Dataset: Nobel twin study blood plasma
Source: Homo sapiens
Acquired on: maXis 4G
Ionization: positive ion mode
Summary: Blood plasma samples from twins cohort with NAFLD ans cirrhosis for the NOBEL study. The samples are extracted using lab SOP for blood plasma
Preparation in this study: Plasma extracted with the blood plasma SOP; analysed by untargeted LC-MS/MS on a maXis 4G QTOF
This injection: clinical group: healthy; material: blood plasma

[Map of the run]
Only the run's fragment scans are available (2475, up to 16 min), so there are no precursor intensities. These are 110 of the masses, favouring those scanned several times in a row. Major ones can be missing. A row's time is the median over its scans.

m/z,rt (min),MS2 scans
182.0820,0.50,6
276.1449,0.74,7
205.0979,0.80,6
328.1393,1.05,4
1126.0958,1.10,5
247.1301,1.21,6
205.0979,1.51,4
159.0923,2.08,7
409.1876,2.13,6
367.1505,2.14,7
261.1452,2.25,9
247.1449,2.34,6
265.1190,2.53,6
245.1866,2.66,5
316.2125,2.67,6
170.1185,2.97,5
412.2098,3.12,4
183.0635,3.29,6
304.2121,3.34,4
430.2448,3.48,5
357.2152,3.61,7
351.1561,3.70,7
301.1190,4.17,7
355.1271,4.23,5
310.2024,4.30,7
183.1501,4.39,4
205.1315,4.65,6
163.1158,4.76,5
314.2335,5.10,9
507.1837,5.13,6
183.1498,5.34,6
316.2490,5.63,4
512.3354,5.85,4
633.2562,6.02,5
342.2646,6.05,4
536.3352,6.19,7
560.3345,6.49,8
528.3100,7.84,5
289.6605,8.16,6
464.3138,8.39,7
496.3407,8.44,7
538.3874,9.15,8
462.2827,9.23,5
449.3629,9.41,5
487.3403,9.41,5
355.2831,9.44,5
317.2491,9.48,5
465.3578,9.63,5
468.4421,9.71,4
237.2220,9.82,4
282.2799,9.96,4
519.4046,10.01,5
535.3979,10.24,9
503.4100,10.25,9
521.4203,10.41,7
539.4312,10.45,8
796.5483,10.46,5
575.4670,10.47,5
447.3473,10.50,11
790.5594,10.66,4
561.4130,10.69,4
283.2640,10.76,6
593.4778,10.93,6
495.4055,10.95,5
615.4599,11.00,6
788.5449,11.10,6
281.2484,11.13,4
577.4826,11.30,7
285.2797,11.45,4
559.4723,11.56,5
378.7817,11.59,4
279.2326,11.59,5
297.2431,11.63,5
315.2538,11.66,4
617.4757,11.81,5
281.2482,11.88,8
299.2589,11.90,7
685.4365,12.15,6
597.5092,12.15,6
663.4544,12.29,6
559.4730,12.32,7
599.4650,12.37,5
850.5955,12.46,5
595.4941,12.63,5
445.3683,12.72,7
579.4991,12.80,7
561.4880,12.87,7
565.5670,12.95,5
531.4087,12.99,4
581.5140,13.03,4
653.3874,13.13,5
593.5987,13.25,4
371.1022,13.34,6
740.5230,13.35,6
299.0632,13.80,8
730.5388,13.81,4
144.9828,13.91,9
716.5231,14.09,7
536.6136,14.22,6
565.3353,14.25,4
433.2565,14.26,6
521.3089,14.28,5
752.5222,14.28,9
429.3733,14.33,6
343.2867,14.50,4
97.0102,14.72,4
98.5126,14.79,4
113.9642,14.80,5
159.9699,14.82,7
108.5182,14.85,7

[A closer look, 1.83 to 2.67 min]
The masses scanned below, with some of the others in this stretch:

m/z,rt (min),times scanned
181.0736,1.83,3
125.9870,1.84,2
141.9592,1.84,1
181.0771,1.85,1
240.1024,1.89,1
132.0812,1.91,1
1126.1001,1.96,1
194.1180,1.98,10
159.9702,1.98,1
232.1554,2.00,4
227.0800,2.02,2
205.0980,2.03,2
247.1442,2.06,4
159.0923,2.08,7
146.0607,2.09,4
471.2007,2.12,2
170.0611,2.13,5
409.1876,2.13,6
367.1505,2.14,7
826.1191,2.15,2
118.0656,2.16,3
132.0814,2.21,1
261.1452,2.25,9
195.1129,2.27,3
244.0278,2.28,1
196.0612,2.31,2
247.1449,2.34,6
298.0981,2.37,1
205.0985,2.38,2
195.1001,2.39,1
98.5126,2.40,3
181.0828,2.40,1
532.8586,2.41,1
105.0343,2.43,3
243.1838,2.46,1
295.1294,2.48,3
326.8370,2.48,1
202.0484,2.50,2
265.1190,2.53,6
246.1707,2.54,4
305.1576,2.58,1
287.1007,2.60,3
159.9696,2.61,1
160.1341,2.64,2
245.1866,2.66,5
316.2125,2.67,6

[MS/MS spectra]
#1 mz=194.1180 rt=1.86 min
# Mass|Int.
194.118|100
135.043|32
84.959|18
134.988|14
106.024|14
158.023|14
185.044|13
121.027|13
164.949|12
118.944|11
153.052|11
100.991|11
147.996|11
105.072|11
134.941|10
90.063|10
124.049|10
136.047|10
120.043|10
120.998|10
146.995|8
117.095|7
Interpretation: Best ion formula, uncertain: C11H16NO2+.

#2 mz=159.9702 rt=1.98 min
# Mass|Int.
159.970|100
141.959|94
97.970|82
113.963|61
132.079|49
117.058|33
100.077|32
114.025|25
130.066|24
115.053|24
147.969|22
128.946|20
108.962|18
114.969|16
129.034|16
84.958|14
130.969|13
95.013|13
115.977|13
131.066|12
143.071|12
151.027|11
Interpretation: Best ion formula, uncertain: C4H2NO4S+. This scan alone may not settle the call.

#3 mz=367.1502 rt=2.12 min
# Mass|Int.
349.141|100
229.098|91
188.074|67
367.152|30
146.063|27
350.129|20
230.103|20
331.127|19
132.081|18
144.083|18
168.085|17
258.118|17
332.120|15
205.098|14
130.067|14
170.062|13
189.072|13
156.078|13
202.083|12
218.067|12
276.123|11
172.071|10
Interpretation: Precursor loses H2O to 349.141, C6H10O5 to 205.098. The ion is C17H23N2O7+. This scan alone may not settle the call.

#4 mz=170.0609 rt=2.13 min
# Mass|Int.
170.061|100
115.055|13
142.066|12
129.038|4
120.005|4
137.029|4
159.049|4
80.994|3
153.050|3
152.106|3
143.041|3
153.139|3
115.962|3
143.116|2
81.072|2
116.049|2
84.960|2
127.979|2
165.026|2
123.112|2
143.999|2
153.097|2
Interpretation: Precursor loses CO to 142.066. Assigned product ions: 142.066 C10H8N+, 116.049 C8H6N+, 115.055 C9H7+. C11H8NO+; most likely C11H7NO as [M+H]+. No structure assigned.

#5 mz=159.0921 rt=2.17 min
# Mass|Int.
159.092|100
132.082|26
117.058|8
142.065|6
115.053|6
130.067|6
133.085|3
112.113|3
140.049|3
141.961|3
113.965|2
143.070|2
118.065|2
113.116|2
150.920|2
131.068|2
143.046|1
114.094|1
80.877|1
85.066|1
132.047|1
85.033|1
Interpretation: Precursor loses NH3 to 142.065, HCN to 132.082. C10H11N2+; most likely C10H10N2 as [M+H]+. No structure assigned. This scan alone may not settle the call. (p = 0.80).
Candidates for C10H10N2 [M+H]+, with the chance of each: 1,2,3,4-tetrahydropyrrolo[2,3-b]indole, c1ccc2c3c([nH]c2c1)NCC3: 0.34 | 3-(aziridin-2-yl)-1H-indole, c1ccc2c(C3CN3)c[nH]c2c1: 0.05 | 2-(1H-indol-3-yl)ethanimine, N=CCc1c[nH]c2ccccc12: 0.03 | none of these: 0.58

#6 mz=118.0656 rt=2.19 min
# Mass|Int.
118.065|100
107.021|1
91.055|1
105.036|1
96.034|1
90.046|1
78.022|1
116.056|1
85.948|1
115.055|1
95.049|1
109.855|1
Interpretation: Precursor loses HCN to 91.055. Best ion formula, uncertain: C8H8N+.

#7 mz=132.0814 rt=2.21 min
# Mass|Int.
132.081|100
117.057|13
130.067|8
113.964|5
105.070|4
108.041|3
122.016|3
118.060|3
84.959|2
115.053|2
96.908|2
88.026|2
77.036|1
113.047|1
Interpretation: Precursor loses HCN to 105.070. The ion is C9H10N+.

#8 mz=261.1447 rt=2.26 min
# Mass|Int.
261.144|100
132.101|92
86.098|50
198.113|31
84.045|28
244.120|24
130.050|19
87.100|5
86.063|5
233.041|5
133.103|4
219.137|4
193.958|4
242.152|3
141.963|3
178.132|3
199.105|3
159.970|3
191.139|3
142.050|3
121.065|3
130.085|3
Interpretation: Precursor loses NH3 to 244.120. Assigned ions: 244.120 C11H18NO5+, 198.113 C10H16NO3+, 130.050 C5H8NO3+, 86.098 C5H12N+, 84.045 C4H6NO+. [M+H]+ of C11H20N2O5; a weak lead is gamma-Glutamylleucine, CC(C)CC(NC(=O)CCC(N)C(=O)O)C(=O)O or something close to it. (p = 0.54) Class: Carboxylic acids and derivatives.

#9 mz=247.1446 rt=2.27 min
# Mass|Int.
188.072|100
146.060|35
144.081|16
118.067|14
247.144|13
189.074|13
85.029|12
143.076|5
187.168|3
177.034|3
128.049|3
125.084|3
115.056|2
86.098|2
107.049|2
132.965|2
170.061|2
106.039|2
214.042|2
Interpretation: Precursor loses C3H9N to 188.072. The ion is C14H19N2O2+. This scan alone may not settle the call. (p = 0.97)

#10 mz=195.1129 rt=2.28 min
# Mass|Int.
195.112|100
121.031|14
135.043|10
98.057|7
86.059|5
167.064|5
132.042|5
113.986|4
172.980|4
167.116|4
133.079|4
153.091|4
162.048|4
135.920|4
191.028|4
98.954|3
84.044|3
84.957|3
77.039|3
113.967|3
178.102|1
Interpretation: Fragments with one fitting formula: 84.044 C4H6NO+, 77.039 C6H5+. Formula: undetermined. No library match.

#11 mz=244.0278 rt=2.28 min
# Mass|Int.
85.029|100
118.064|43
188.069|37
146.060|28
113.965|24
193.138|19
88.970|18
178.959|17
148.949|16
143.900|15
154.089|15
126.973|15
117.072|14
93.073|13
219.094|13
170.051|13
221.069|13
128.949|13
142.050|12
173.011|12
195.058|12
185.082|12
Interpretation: Best ion formula, uncertain: C9H10NO5S+.

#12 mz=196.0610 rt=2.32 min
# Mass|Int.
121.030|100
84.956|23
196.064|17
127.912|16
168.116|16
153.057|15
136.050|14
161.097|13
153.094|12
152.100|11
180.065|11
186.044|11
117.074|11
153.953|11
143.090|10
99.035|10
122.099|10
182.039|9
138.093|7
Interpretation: Precursor loses C2H5NO2 to 121.030. Best ion formula, uncertain: C9H10NO4+.

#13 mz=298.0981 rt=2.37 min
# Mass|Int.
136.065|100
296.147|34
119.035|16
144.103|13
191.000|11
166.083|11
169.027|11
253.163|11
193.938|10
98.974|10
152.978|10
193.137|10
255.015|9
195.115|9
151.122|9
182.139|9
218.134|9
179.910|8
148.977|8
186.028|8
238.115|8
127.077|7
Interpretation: [M+H]+ of C11H15N5O3S; a weak lead is 5'-methylthioadenosine, CSCC1OC(n2cnc3c(N)ncnc32)C(O)C1O or something close to it. This scan alone may not settle the call. (p = 0.52).
Candidates for C11H15N5O3S [M+H]+, with the chance of each: 5'-methylthioadenosine, CSCC1OC(n2cnc3c(N)ncnc32)C(O)C1O: 0.09 | CSC1C(O)C(CO)OC1n1cnc2c(N)ncnc21: 0.06 | 2-(6-aminopurin-9-yl)-5-(2-sulfanylethyl)oxolane-3,4-diol, Nc1ncnc2c1ncn2C1OC(CCS)C(O)C1O: 0.03 | none of these: 0.82

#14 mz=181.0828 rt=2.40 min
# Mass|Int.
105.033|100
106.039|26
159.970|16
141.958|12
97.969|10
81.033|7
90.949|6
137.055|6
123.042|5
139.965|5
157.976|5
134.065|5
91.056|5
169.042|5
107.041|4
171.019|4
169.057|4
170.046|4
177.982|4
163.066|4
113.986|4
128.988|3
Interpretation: Likely inorganic or metal-containing ion. This scan alone may not settle the call. (p = 0.73)

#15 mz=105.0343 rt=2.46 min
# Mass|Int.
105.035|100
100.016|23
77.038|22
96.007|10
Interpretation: Precursor loses CO to 77.038. The ion is C7H5O+. This scan alone may not settle the call.

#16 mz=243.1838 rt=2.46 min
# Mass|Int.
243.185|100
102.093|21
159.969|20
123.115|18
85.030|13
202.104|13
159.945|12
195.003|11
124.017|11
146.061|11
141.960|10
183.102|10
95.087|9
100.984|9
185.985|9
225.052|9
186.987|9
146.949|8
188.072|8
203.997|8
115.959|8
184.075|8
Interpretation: Fragments with one fitting formula: 102.093 C5H12NO+, 95.087 C7H11+. Formula: undetermined. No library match.

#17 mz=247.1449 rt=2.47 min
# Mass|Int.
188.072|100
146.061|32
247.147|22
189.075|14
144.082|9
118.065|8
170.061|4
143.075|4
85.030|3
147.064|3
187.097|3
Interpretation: The ion is C14H19N2O2+. (p = 1.00) Class: Carboxylic acids and derivatives.

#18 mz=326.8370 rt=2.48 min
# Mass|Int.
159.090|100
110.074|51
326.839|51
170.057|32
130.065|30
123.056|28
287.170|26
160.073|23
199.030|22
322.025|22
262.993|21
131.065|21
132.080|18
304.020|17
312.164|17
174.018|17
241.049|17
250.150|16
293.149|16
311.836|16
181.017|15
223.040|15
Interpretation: Fragments with one fitting formula: 123.056 C6H7N2O+. Formula: undetermined. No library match.

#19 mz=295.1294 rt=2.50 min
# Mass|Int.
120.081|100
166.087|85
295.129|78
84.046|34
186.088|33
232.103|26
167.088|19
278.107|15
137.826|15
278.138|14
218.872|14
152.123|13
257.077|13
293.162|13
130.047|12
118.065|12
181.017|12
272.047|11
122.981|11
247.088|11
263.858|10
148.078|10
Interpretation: Precursor loses C5H7NO3 to 166.087. Assigned ions: 166.087 C9H12NO2+, 120.081 C8H10N+, 118.065 C8H8N+, 84.046 C4H6NO+. [M+H]+ of C14H18N2O5; best candidate, uncertain: Glutamylphenylalanine, NC(CCC(=O)NC(Cc1ccccc1)C(=O)O)C(=O)O. (p = 0.56).
Candidates for C14H18N2O5 [M+H]+, with the chance of each: Glutamylphenylalanine, NC(CCC(=O)NC(Cc1ccccc1)C(=O)O)C(=O)O: 0.56 | none of these: 0.44

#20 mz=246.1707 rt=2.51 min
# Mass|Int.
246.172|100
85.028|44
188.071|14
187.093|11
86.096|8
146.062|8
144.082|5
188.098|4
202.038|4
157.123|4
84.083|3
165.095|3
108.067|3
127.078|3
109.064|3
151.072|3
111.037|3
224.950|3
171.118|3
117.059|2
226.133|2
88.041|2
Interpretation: Fragment formulas: 157.123 C9H17O2+, 144.082 C10H10N+, 88.041 C3H6NO2+, 86.096 C5H12N+, 85.028 C4H5O2+. The ion is C12H24NO4+. (p = 0.95)

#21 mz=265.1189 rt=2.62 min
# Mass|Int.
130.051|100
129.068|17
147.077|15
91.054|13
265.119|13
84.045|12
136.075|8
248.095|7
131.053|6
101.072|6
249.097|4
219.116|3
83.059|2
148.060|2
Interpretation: Diagnostic: 91.054 benzyl/tropylium. [M+H]+, C13H16N2O4, N=C(O)CCC(N=C(O)Cc1ccccc1)C(=O)O, Phenylacetylglutamine [level 2]. Class: Organic acids and derivatives / Carboxylic acids and derivatives.

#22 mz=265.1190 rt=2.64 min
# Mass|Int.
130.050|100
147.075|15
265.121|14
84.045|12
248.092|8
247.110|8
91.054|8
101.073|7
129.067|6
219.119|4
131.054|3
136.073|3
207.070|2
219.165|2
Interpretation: Fragments: 130.050 C5H8NO3+, 84.045 C4H6NO+. Phenylacetylglutamine, C13H16N2O4, [M+H]+, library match (level 2). SMILES N=C(O)CCC(N=C(O)Cc1ccccc1)C(=O)O. Class: Carboxylic acids and derivatives.

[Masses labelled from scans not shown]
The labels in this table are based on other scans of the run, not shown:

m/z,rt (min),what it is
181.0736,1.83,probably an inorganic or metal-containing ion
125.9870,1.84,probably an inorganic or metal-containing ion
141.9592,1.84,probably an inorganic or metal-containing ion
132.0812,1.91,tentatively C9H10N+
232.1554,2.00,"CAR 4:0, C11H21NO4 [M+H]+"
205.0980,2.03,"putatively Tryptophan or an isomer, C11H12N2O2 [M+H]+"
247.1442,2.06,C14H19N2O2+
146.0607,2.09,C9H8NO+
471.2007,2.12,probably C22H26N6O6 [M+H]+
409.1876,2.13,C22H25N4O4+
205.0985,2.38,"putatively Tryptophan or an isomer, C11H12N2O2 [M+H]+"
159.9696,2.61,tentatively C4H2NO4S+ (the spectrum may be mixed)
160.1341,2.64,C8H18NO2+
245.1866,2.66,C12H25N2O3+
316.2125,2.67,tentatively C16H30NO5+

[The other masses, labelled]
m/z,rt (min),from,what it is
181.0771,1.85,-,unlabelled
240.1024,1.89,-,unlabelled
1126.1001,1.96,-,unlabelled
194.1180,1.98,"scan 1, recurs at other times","tentatively C11H16NO2+ (perhaps background, or a peak's tail)"
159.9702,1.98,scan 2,tentatively C4H2NO4S+
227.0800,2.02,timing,probably [M+Na]+ of the molecule that gives 205.0980 (putatively Tryptophan or an isomer)
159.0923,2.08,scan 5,probably C10H10N2 [M+H]+
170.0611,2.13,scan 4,probably C11H7NO [M+H]+
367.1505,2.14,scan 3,probably C17H23N2O7+
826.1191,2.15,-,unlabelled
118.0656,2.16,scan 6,tentatively C8H8N+
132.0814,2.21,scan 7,probably C9H10N+
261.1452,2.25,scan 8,"tentatively gamma-Glutamylleucine or an isomer, C11H20N2O5 [M+H]+"
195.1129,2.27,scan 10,unlabelled
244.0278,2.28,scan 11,tentatively C9H10NO5S+
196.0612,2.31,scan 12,tentatively C9H10NO4+
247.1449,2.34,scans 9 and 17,probably C14H19N2O2+
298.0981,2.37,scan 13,"tentatively 5'-methylthioadenosine or an isomer, C11H15N5O3S [M+H]+"
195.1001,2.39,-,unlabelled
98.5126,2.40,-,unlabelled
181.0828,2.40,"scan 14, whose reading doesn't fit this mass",unlabelled
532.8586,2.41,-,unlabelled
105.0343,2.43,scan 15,probably C7H5O+
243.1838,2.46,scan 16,unlabelled
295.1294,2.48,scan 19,"tentatively Glutamylphenylalanine, C14H18N2O5 [M+H]+"
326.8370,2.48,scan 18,unlabelled
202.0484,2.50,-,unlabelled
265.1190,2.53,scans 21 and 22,"putatively Phenylacetylglutamine, C13H16N2O4 [M+H]+"
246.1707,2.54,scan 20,C12H24NO4+
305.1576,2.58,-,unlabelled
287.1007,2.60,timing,probably [M+Na]+ of the molecule that gives 265.1190 (putatively Phenylacetylglutamine)

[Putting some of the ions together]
- At 2.03 min, 2 masses probably come from one molecule, putatively Tryptophan or an isomer (C11H12N2O2): 205.0980 [M+H]+ and 227.0800 [M+Na]+.
- At 2.53 min, 2 masses probably come from one molecule, putatively Phenylacetylglutamine (C13H16N2O4): 265.1190 [M+H]+ and 287.1007 [M+Na]+.